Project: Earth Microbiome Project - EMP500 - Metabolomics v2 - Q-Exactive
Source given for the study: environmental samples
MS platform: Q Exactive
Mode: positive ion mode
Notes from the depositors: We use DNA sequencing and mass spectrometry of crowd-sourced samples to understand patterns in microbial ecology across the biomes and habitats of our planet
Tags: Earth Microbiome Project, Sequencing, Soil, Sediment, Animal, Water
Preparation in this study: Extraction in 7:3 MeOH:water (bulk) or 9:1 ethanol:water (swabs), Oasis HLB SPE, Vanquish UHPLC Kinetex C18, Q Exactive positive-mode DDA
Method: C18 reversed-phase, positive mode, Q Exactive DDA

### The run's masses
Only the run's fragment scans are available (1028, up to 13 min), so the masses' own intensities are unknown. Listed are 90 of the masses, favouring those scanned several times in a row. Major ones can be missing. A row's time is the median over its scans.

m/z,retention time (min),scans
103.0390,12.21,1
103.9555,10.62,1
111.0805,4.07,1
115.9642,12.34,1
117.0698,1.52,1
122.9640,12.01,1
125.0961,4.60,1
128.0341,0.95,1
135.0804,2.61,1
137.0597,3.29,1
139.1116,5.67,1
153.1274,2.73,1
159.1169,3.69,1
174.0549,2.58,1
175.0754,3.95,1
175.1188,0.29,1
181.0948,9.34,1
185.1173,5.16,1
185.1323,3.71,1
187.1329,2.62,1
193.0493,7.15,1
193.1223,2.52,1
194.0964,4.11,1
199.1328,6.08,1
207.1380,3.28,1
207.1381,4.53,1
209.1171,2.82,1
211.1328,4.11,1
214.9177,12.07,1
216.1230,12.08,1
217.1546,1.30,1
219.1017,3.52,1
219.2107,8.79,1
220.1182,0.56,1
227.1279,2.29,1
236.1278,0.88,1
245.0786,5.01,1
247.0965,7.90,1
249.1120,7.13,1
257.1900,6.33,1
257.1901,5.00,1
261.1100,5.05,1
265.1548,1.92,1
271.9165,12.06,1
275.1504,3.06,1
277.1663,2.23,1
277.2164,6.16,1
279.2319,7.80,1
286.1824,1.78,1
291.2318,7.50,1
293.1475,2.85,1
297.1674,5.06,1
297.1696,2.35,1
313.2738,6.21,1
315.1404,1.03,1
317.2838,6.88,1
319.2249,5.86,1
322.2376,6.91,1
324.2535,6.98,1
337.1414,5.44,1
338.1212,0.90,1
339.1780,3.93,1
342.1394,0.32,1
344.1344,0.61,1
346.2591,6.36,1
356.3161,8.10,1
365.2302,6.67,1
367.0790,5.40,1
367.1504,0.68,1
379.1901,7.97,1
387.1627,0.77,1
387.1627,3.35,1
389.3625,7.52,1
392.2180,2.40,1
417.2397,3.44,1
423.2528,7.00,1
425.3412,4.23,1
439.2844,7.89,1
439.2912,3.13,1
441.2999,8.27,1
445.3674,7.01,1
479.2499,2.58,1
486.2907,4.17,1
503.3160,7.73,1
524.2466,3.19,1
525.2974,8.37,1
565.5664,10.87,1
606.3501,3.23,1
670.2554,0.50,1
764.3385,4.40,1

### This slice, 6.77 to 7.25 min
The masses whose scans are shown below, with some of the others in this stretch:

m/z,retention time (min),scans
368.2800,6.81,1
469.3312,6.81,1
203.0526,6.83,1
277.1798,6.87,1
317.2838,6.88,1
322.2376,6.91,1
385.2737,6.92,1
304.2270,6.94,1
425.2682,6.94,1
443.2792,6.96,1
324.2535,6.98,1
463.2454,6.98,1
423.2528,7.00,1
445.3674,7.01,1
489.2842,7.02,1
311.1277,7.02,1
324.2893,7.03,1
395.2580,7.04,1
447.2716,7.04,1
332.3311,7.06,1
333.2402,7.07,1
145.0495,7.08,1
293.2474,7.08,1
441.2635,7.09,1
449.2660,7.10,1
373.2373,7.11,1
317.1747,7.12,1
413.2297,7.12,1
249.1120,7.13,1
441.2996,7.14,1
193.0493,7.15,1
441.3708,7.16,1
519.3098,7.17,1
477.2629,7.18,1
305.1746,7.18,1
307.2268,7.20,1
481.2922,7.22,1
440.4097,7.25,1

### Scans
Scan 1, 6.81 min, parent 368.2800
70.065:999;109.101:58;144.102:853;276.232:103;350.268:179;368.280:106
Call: The ion is C21H38NO4+. Likely class: Carboxylic acids and derivatives.
Assigned peaks: m/z 70.065 C4H8N+; m/z 109.101 C8H13+; m/z 144.102 C7H14NO2+; m/z 276.232 C18H30NO+ (loss of C3H8O3); m/z 350.268 C21H36NO3+ (loss of H2O); m/z 368.280 precursor

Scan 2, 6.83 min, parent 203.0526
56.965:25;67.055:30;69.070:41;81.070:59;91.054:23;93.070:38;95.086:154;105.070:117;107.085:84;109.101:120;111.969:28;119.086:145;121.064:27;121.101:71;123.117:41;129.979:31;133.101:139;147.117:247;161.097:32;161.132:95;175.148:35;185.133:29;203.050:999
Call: Small ions: 105.070 C8H9+, 91.054 C7H7+.

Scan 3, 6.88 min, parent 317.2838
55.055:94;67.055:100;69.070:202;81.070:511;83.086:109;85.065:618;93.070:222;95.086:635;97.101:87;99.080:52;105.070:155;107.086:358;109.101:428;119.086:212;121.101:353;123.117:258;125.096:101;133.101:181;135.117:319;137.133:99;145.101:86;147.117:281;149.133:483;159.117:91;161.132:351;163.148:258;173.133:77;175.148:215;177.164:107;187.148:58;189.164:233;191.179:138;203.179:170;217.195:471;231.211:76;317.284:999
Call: The ion is C22H37O+.
Structure candidates for C22H36O [M+H]+, most likely first: 10% CC(=O)C1(C)CCC2C3CCC4CCCCC4(C)C3CCC21C; 8% CCC1CCC2C3CCC4CC(=O)C(C)CC4(C)C3CCC12C; 82% none of these
Assigned peaks: m/z 55.055 C4H7+; m/z 67.055 C5H7+; m/z 69.070 C5H9+; m/z 81.070 C6H9+; m/z 83.086 C6H11+; m/z 85.065 C5H9O+; m/z 93.070 C7H9+; m/z 95.086 C7H11+; m/z 97.101 C7H13+; m/z 99.080 C6H11O+; m/z 105.070 C8H9+; m/z 107.086 C8H11+; m/z 109.101 C8H13+; m/z 119.086 C9H11+; m/z 121.101 C9H13+; m/z 123.117 C9H15+; m/z 125.096 C8H13O+; m/z 133.101 C10H13+; m/z 135.117 C10H15+; m/z 137.133 C10H17+; m/z 145.101 C11H13+; m/z 147.117 C11H15+; m/z 149.133 C11H17+; m/z 159.117 C12H15+; m/z 161.132 C12H17+; m/z 163.148 C12H19+; m/z 173.133 C13H17+; m/z 175.148 C13H19+; m/z 177.164 C13H21+; m/z 187.148 C14H19+; m/z 189.164 C14H21+; m/z 191.179 C14H23+; m/z 203.179 C15H23+; m/z 217.195 C16H25+; m/z 231.211 C17H27+ (loss of C5H10O); m/z 317.284 precursor

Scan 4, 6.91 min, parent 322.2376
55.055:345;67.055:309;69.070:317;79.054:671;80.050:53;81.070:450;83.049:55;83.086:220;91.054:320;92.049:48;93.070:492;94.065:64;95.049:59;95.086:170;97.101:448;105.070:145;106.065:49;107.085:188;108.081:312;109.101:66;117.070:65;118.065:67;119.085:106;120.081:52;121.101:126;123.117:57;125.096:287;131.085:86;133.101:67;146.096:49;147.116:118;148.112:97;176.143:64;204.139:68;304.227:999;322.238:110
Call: The ion is C19H32NO3+.
Assigned peaks: m/z 55.055 C4H7+; m/z 67.055 C5H7+; m/z 69.070 C5H9+; m/z 79.054 C6H7+; m/z 80.050 C5H6N+; m/z 81.070 C6H9+; m/z 83.049 C5H7O+; m/z 83.086 C6H11+; m/z 91.054 C7H7+; m/z 92.049 C6H6N+; m/z 93.070 C7H9+; m/z 94.065 C6H8N+; m/z 95.049 C6H7O+; m/z 95.086 C7H11+; m/z 97.101 C7H13+; m/z 105.070 C8H9+; m/z 106.065 C7H8N+; m/z 107.085 C8H11+; m/z 108.081 C7H10N+; m/z 109.101 C8H13+; m/z 117.070 C9H9+; m/z 118.065 C8H8N+; m/z 119.085 C9H11+; m/z 120.081 C8H10N+; m/z 121.101 C9H13+; m/z 123.117 C9H15+; m/z 125.096 C8H13O+; m/z 131.085 C10H11+; m/z 133.101 C10H13+; m/z 146.096 C10H12N+; m/z 147.116 C11H15+; m/z 148.112 C10H14N+; m/z 176.143 C12H18N+; m/z 204.139 C13H18NO+; m/z 304.227 C19H30NO2+ (loss of H2O); m/z 322.238 precursor

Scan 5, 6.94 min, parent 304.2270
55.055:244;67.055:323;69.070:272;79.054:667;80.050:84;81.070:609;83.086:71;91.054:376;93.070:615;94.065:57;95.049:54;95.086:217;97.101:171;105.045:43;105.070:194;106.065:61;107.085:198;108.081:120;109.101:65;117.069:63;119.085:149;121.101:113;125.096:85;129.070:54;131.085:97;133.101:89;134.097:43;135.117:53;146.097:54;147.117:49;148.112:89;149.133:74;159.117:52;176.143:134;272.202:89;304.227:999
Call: The ion is C19H30NO2+.
Assigned peaks: m/z 55.055 C4H7+; m/z 67.055 C5H7+; m/z 69.070 C5H9+; m/z 79.054 C6H7+; m/z 80.050 C5H6N+; m/z 81.070 C6H9+; m/z 83.086 C6H11+; m/z 91.054 C7H7+; m/z 93.070 C7H9+; m/z 94.065 C6H8N+; m/z 95.049 C6H7O+; m/z 95.086 C7H11+; m/z 97.101 C7H13+; m/z 105.070 C8H9+; m/z 106.065 C7H8N+; m/z 107.085 C8H11+; m/z 108.081 C7H10N+; m/z 109.101 C8H13+; m/z 117.069 C9H9+; m/z 119.085 C9H11+; m/z 121.101 C9H13+; m/z 125.096 C8H13O+; m/z 129.070 C10H9+; m/z 131.085 C10H11+; m/z 133.101 C10H13+; m/z 134.097 C9H12N+; m/z 135.117 C10H15+; m/z 146.097 C10H12N+; m/z 147.117 C11H15+; m/z 148.112 C10H14N+; m/z 149.133 C11H17+; m/z 159.117 C12H15+; m/z 176.143 C12H18N+; m/z 304.227 precursor

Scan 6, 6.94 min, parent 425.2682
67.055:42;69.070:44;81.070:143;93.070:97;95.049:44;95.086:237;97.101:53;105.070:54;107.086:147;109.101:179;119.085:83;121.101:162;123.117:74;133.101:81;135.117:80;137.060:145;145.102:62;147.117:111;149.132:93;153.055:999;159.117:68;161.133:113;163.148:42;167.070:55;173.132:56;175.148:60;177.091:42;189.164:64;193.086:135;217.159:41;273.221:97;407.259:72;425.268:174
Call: The ion is C27H37O4+. Likely class: Prenol lipids.
Assigned peaks: m/z 67.055 C5H7+; m/z 69.070 C5H9+; m/z 81.070 C6H9+; m/z 93.070 C7H9+; m/z 95.049 C6H7O+; m/z 95.086 C7H11+; m/z 97.101 C7H13+; m/z 105.070 C8H9+; m/z 107.086 C8H11+; m/z 109.101 C8H13+; m/z 119.085 C9H11+; m/z 121.101 C9H13+; m/z 123.117 C9H15+; m/z 133.101 C10H13+; m/z 135.117 C10H15+; m/z 137.060 C8H9O2+; m/z 145.102 C11H13+; m/z 147.117 C11H15+; m/z 149.132 C11H17+; m/z 153.055 C8H9O3+; m/z 159.117 C12H15+; m/z 161.133 C12H17+; m/z 163.148 C12H19+; m/z 167.070 C9H11O3+; m/z 173.132 C13H17+; m/z 175.148 C13H19+; m/z 177.091 C11H13O2+; m/z 189.164 C14H21+; m/z 193.086 C11H13O3+; m/z 217.159 C15H21O+; m/z 273.221 C19H29O+; m/z 407.259 C27H35O3+ (loss of H2O); m/z 425.268 precursor

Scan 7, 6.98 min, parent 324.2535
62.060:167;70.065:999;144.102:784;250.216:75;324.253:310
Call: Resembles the [M+H-H2O]+ spectrum of 3-hydroxylauroyl proline (CCCCCCCCCC(O)CC(=O)N1CCCC1C(=O)O, m/z 296.2220); the precursor differs by +C2H4. That gives C19H34NO3+. Reads as C2H4 more (chain two carbons longer, or two methyls). The scaffold is a hypothesis.
Assigned peaks: m/z 70.065 C4H8N+; m/z 144.102 C7H14NO2+; m/z 250.216 C16H28NO+ (loss of C3H6O2); m/z 324.253 precursor

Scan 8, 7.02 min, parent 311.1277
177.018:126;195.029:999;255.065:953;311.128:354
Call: The ion is C19H19O4+. May be an in-source fragment.
Assigned peaks: m/z 177.018 C9H5O4+; m/z 255.065 C15H11O4+ (loss of C4H8); m/z 311.128 precursor

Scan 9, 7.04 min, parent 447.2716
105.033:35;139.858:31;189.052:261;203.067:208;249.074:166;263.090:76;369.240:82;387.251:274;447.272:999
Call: Likely formula C24H40O6 ([M+Na]+, ion C24H40NaO6+).
Structure candidates for C24H40O6 [M+Na]+, most likely first: 6% CCCCCCCCCCCC(CC1=CC(O)C=C(OC)C1OC(C)=O)OC(C)=O; 6% 4,5-di-O-acetyl hygrophorone A14, CCCCCCCCCCCCCCC(OC(C)=O)C1(O)C(=O)C=CC1OC(C)=O; 5% 1,4-di-O-acetyl hygrophorone E14, CCCCCCCCCCCCCCC(=O)C1(O)C(OC(C)=O)C=CC1OC(C)=O; 3% CCCCCCCCCCCC1CC(OC(C)=O)CC2(CC3OC(=O)CCC3O2)O1 (in silico); 3% CCCCCCCCCCCC(O)CC1CC(O)CC2(CC3OC(=O)C=CC3O2)O1 (in silico); 77% none of these
Assigned peaks: m/z 105.033 C7H5O+; m/z 189.052 C9H10NaO3+; m/z 203.067 C10H12NaO3+; m/z 249.074 C11H14NaO5+; m/z 263.090 C12H16NaO5+; m/z 369.240 C22H34NaO3+ (loss of C2H6O3); m/z 387.251 C22H36NaO4+ (loss of C2H4O2); m/z 447.272 precursor

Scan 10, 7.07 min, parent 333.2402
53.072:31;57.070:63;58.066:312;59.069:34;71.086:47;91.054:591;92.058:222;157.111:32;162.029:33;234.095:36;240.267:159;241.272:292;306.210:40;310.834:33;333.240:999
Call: Ion formula probably C19H34NaO3+. A better scan would help confirm this.

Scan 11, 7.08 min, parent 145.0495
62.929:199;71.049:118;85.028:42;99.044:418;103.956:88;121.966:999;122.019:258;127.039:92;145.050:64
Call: The ion is C6H9O4+. Some main peaks are unassigned, so the spectrum may be mixed.

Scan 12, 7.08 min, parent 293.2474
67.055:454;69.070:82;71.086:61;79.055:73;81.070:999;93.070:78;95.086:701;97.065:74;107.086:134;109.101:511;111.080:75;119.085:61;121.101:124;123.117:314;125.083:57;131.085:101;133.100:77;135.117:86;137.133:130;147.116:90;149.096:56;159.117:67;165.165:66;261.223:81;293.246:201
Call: Likely the lipid FA 18:3 methyl ester (C19H32O2, [M+H]+).
Assigned peaks: m/z 67.055 C5H7+; m/z 69.070 C5H9+; m/z 71.086 C5H11+; m/z 79.055 C6H7+; m/z 81.070 C6H9+; m/z 93.070 C7H9+; m/z 95.086 C7H11+; m/z 97.065 C6H9O+; m/z 107.086 C8H11+; m/z 109.101 C8H13+; m/z 111.080 C7H11O+; m/z 119.085 C9H11+; m/z 121.101 C9H13+; m/z 123.117 C9H15+; m/z 131.085 C10H11+; m/z 133.100 C10H13+; m/z 135.117 C10H15+; m/z 137.133 C10H17+; m/z 147.116 C11H15+; m/z 149.096 C10H13O+; m/z 159.117 C12H15+; m/z 165.165 C12H21+; m/z 293.246 precursor

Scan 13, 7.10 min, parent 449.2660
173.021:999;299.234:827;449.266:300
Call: Ion formula probably C27H38NaO4+. Likely class: Prenol lipids.
Assigned peaks: m/z 173.021 C8H6NaO3+; m/z 299.234 C19H32NaO+; m/z 449.266 precursor

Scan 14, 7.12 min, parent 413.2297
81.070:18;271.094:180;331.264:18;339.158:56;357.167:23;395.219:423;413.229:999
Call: Likely formula C23H34O5 ([M+Na]+, ion C23H34NaO5+).
Assigned peaks: m/z 81.070 C6H9+; m/z 271.094 C14H16NaO4+; m/z 339.158 C19H24NaO4+ (loss of C4H10O); m/z 357.167 C19H26NaO5+ (loss of C4H8); m/z 395.219 C23H32NaO4+ (loss of H2O); m/z 413.229 precursor

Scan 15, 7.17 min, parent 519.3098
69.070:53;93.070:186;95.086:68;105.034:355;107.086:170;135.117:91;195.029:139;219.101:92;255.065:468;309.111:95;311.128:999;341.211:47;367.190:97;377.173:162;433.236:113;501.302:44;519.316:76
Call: Likely formula C33H42O5 ([M+H]+, ion C33H43O5+).
Assigned peaks: m/z 69.070 C5H9+; m/z 93.070 C7H9+; m/z 95.086 C7H11+; m/z 105.034 C7H5O+; m/z 107.086 C8H11+; m/z 135.117 C10H15+; m/z 195.029 C9H7O5+; m/z 219.101 C13H15O3+; m/z 255.065 C15H11O4+; m/z 309.111 C19H17O4+; m/z 311.128 C19H19O4+; m/z 341.211 C22H29O3+; m/z 367.190 C23H27O4+; m/z 433.236 C28H33O4+ (loss of C5H10O); m/z 519.316 precursor

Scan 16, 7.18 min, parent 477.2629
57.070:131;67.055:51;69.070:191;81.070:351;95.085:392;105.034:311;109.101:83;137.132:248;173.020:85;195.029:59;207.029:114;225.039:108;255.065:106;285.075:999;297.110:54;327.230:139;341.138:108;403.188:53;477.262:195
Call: [M+H]+ of C30H36O5; best candidate, uncertain: CC(C)=CCC1=C2OC(O)CC23CC(CC=C(C)C)C(C)(C)C(C(=O)c2ccccc2)(C1=O)C3=O.
Structure candidates for C30H36O5 [M+H]+, most likely first: 60% CC(C)=CCC1=C2OC(O)CC23CC(CC=C(C)C)C(C)(C)C(C(=O)c2ccccc2)(C1=O)C3=O; 40% none of these
Assigned peaks: m/z 57.070 C4H9+; m/z 67.055 C5H7+; m/z 69.070 C5H9+; m/z 81.070 C6H9+; m/z 95.085 C7H11+; m/z 105.034 C7H5O+; m/z 109.101 C8H13+; m/z 137.132 C10H17+; m/z 195.029 C9H7O5+; m/z 207.029 C10H7O5+; m/z 255.065 C15H11O4+; m/z 285.075 C16H13O5+; m/z 341.138 C20H21O5+; m/z 477.262 precursor

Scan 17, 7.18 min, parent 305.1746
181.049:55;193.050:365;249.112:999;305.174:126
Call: Likely formula C18H24O4 ([M+H]+, ion C18H25O4+).
Structure candidates for C18H24O4 [M+H]+, most likely first: 18% CC(=O)c1c(O)c(CC=C(C)C)c(O)c(CC=C(C)C)c1O; 82% none of these
Assigned peaks: m/z 181.049 C9H9O4+; m/z 193.050 C10H9O4+; m/z 249.112 C14H17O4+ (loss of C4H8); m/z 305.174 precursor

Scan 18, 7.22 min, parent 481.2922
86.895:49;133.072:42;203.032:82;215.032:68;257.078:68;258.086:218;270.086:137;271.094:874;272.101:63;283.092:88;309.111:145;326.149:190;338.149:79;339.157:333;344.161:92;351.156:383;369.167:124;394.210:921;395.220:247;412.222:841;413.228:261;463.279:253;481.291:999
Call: Candidate ion formulas, none certain: C23H46O8P+ 0.80; C28H42NaO5+ 0.17. Top candidate: [M+H]+ of C23H45O8P. If C23H46O8P+: assigned product ions: 395.220 C18H36O7P+, 369.167 C15H30O8P+, 351.156 C15H28O7P+, 339.157 C14H28O7P+, 271.094 C9H20O7P+, 257.078 C8H18O7P+, 215.032 C5H12O7P+, 203.032 C4H12O7P+.

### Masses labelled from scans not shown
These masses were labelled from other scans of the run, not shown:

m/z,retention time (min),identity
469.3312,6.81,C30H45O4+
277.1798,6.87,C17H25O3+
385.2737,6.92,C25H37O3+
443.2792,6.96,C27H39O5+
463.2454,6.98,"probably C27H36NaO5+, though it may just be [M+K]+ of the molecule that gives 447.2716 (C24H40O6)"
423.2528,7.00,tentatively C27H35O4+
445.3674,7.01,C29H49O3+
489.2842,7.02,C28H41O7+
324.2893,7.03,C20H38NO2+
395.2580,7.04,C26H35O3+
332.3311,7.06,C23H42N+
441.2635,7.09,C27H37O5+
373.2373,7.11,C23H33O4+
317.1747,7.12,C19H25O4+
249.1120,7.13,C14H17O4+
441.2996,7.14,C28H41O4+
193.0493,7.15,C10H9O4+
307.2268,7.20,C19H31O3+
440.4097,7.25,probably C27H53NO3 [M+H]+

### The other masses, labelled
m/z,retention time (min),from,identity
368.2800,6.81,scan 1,C21H38NO4+
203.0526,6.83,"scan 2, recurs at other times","no label (perhaps background, or a peak's tail)"
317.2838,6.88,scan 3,C22H37O+
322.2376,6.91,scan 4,C19H32NO3+
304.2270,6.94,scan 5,C19H30NO2+
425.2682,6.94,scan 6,C27H37O4+
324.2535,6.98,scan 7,C19H34NO3+
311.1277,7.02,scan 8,probably C19H19O4+
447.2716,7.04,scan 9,probably C24H40O6 [M+Na]+
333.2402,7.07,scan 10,tentatively C19H34NaO3+
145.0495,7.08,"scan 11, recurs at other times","probably C6H9O4+ (the spectrum may be mixed) (perhaps background, or a peak's tail)"
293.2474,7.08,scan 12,"likely FA 18:3 methyl ester, C19H32O2 [M+H]+"
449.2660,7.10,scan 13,tentatively C27H38NaO4+
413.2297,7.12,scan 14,probably C23H34O5 [M+Na]+
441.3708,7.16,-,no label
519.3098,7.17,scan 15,probably C33H42O5 [M+H]+
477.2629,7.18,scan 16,"tentatively CC(C)=CCC1=C2OC(O)CC23CC(CC=C(C)C)C(C)(C)C(C(=O)c2ccccc2)(C1=O)C3=O, C30H36O5 [M+H]+"
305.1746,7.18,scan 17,probably C18H24O4 [M+H]+
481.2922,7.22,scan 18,no label